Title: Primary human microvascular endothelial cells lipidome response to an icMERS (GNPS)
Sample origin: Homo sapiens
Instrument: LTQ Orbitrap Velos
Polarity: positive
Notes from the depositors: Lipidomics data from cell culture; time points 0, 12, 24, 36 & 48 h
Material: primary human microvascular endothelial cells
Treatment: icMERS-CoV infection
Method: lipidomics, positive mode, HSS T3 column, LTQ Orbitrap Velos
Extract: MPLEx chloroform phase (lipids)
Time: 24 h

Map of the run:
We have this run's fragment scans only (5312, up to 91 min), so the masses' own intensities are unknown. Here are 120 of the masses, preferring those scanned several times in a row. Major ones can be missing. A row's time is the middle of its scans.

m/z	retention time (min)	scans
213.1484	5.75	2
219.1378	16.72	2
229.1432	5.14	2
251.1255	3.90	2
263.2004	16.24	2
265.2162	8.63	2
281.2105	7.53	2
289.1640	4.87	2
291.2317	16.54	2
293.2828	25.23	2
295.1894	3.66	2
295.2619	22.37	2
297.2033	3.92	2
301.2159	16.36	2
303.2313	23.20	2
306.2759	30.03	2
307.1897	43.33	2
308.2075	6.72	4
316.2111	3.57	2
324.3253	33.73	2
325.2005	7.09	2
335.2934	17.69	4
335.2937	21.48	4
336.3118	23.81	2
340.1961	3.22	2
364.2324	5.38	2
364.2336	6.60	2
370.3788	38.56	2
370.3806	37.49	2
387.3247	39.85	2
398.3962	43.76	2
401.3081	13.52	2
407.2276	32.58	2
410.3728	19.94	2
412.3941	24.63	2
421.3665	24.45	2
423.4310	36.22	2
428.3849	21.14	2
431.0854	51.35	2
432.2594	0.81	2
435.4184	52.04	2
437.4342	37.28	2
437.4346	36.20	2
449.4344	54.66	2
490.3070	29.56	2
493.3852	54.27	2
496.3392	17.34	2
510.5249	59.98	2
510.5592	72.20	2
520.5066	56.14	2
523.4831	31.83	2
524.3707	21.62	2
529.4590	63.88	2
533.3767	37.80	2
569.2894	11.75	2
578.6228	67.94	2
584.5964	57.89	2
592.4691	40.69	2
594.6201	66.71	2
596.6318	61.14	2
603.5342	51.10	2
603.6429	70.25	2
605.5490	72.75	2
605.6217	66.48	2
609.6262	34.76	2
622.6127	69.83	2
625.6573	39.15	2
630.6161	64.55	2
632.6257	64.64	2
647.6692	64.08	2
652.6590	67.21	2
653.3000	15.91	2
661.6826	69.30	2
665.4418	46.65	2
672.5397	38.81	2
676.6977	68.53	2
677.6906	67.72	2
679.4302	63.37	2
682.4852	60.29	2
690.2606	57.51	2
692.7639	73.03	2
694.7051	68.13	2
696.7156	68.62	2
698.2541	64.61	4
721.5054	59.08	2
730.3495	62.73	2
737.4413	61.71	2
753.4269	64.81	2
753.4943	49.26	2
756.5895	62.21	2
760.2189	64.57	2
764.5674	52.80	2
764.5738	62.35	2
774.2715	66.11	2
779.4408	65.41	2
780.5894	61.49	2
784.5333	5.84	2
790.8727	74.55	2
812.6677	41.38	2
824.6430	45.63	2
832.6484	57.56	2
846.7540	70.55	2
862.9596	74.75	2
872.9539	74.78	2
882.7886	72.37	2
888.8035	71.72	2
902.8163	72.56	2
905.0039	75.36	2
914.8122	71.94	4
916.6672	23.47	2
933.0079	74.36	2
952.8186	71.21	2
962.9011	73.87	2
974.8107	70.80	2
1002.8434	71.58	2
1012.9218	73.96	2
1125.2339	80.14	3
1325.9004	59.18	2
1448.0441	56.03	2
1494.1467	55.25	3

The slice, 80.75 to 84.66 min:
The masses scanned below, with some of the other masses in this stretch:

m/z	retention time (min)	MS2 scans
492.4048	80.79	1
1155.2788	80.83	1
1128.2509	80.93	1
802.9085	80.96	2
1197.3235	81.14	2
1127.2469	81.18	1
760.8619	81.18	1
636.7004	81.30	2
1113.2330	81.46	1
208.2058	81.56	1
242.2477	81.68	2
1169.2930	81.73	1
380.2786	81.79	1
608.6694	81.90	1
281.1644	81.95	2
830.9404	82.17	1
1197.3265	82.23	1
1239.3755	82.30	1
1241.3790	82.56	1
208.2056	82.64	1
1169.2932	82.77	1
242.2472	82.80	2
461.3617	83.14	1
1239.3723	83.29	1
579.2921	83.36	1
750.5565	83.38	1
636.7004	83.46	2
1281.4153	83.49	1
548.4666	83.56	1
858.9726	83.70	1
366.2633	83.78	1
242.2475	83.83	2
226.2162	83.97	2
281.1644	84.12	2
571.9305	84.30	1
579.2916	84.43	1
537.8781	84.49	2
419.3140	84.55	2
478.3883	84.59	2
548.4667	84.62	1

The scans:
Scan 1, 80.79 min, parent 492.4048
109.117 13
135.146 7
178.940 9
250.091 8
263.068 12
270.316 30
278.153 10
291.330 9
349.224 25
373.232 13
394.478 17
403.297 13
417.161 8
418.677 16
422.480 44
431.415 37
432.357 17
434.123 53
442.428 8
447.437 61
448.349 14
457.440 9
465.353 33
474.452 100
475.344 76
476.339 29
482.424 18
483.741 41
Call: Tentative composition C30H54NO4+. A better scan would help confirm this. Some main peaks are unassigned, so the spectrum may be mixed.

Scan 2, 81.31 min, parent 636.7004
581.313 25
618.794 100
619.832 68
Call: Tentative composition C43H90NO+.

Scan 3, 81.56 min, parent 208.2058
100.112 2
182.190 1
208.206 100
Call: Fragment formulas: 182.190 C12H24N+, 100.112 C6H14N+. Ion formula C14H26N+; adduct and structure open. Confidence 0.98.

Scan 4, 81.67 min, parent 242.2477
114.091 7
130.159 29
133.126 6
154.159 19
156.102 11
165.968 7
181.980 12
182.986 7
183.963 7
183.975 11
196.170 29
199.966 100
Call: By mass alone: 154.159 C10H20N+, 130.159 C8H20N+, 114.091 C6H12NO+. No confident formula. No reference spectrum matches.

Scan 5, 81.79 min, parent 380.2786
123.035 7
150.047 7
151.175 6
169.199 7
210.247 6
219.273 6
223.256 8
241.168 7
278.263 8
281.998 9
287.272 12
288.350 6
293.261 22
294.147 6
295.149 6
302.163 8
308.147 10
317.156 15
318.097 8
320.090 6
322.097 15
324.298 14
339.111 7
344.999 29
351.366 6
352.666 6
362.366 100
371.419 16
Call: Tentative composition C22H38NO4+. Some main peaks are unassigned, so the spectrum may be mixed.

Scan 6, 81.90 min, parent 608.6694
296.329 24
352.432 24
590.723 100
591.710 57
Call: Tentative composition C41H86NO+.

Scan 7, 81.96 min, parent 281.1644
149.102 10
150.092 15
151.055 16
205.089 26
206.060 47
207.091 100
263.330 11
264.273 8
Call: Assigned product ions: 207.091 C14H11N2+, 151.055 C12H7+. C18H21N2O+; most likely C18H20N2O as [M+H]+. No structure assigned. Confidence 0.79.

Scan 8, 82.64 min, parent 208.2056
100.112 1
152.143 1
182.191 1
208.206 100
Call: Fragment formulas: 182.191 C12H24N+, 152.143 C10H18N+, 100.112 C6H14N+. Ion formula C14H26N+; adduct and structure open. Confidence 0.99.

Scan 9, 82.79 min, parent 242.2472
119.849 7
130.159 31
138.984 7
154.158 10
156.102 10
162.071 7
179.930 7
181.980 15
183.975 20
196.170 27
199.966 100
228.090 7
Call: By mass alone: 130.159 C8H20N+. No confident formula. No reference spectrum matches.

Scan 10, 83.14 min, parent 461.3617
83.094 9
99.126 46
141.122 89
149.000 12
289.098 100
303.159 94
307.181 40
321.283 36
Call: Tentative composition C29H49O4+. Another ion of the same compound would help confirm this. Some main peaks are unassigned, so the spectrum may be mixed.

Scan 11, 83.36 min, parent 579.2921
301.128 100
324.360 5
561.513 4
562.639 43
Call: Tentative composition C32H44NaO8+. A better scan would help confirm this. Confidence 0.77.

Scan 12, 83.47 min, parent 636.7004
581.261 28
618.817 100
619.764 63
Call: Tentative composition C43H90NO+.

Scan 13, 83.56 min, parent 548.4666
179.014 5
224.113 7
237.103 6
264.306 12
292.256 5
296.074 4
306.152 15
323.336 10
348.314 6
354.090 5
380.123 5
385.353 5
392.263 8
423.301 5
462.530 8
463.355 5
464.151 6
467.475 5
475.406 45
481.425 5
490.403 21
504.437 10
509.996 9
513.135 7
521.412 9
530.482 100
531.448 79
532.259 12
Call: Tentative composition C34H62NO4+.

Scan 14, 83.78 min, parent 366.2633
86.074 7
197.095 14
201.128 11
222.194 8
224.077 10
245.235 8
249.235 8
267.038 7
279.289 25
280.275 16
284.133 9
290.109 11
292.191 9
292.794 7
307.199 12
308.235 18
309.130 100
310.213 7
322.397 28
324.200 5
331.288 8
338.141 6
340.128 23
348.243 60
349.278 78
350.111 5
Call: Fragments: 292.191 C17H26NO3+, 201.128 C14H17O+. Tentative composition C21H36NO4+. Some main peaks are unassigned, so the spectrum may be mixed.

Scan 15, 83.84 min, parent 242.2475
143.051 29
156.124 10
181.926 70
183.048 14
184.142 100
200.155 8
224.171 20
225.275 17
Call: Tentative composition C15H32NO+. A better scan would help confirm this. Some main peaks are unassigned, so the spectrum may be mixed.

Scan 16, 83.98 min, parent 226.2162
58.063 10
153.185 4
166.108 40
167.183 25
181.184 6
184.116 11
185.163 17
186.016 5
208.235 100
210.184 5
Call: Tentative composition C14H28NO+. Another ion of the same compound would help confirm this. Some main peaks are unassigned, so the spectrum may be mixed.

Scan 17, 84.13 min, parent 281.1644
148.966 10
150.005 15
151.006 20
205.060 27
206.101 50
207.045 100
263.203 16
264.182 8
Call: Tentative composition C18H21N2O+. A better scan would help confirm this. Some main peaks are unassigned, so the spectrum may be mixed.

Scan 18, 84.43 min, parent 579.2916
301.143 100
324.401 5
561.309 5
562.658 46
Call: Tentative composition C32H44NaO8+. Confidence 0.75.

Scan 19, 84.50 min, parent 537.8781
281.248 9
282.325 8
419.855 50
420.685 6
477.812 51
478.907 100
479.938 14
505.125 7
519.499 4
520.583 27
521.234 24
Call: Likely inorganic or metal-containing ion. A better scan would help confirm this. Confidence 0.78.

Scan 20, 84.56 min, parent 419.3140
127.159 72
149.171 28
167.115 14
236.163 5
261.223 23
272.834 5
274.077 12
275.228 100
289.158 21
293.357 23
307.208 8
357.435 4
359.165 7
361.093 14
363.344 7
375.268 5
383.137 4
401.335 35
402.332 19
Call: Tentative composition C26H43O4+. A better scan would help confirm this. Some main peaks are unassigned, so the spectrum may be mixed.

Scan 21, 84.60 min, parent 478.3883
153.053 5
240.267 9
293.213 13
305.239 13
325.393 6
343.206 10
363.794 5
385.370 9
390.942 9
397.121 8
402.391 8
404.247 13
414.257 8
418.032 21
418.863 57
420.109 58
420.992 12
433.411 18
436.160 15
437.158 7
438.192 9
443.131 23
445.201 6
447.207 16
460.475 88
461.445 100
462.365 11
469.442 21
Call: Tentative composition C29H52NO4+. A better scan would help confirm this. Some main peaks are unassigned, so the spectrum may be mixed.

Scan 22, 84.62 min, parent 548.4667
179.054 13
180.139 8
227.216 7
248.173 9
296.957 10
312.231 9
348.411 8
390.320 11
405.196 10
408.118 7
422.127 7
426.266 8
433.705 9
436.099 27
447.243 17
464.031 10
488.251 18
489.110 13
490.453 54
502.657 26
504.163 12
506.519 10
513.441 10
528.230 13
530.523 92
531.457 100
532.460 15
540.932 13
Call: Ion formula C34H62NO4+; adduct and structure open. A better scan would help confirm this. Some main peaks are unassigned, so the spectrum may be mixed.

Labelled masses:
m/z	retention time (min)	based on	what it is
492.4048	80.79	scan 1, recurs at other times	tentatively C30H54NO4+ (the spectrum may be mixed) (perhaps background, or a peak's tail)
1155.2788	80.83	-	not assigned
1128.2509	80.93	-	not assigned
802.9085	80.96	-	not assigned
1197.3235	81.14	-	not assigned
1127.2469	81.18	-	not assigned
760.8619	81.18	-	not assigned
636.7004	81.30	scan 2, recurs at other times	tentatively C43H90NO+ (perhaps background, or a peak's tail)
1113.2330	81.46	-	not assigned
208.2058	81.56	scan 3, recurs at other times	C14H26N+ (perhaps background, or a peak's tail)
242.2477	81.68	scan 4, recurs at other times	not assigned (perhaps background, or a peak's tail)
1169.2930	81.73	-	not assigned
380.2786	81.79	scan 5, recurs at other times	tentatively C22H38NO4+ (the spectrum may be mixed) (perhaps background, or a peak's tail)
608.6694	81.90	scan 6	tentatively C41H86NO+
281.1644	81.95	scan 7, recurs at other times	probably C18H20N2O [M+H]+ (perhaps background, or a peak's tail)
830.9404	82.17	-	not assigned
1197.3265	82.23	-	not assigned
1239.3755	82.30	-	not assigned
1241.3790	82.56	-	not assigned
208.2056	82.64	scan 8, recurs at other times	C14H26N+ (perhaps background, or a peak's tail)
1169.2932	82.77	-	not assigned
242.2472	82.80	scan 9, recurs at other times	not assigned (perhaps background, or a peak's tail)
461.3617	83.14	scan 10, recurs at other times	tentatively C29H49O4+ (the spectrum may be mixed) (perhaps background, or a peak's tail)
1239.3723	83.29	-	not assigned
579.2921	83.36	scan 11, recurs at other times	tentatively C32H44NaO8+ (perhaps background, or a peak's tail)
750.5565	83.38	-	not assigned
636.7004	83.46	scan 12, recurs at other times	tentatively C43H90NO+ (perhaps background, or a peak's tail)
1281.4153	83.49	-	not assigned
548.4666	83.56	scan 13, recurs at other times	tentatively C34H62NO4+ (perhaps background, or a peak's tail)
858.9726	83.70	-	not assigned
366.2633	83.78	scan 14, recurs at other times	tentatively C21H36NO4+ (the spectrum may be mixed) (perhaps background, or a peak's tail)
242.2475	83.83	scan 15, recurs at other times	tentatively C15H32NO+ (the spectrum may be mixed) (perhaps background, or a peak's tail)
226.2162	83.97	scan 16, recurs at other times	tentatively C14H28NO+ (the spectrum may be mixed) (perhaps background, or a peak's tail)
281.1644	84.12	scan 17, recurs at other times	tentatively C18H21N2O+ (the spectrum may be mixed) (perhaps background, or a peak's tail)
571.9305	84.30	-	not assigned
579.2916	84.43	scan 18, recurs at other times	tentatively C32H44NaO8+ (perhaps background, or a peak's tail)
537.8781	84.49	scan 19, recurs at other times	probably an inorganic or metal-containing ion (perhaps background, or a peak's tail)
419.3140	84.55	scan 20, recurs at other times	tentatively C26H43O4+ (the spectrum may be mixed) (perhaps background, or a peak's tail)
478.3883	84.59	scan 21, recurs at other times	tentatively C29H52NO4+ (the spectrum may be mixed) (perhaps background, or a peak's tail)
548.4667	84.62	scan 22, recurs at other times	probably C34H62NO4+ (the spectrum may be mixed) (perhaps background, or a peak's tail)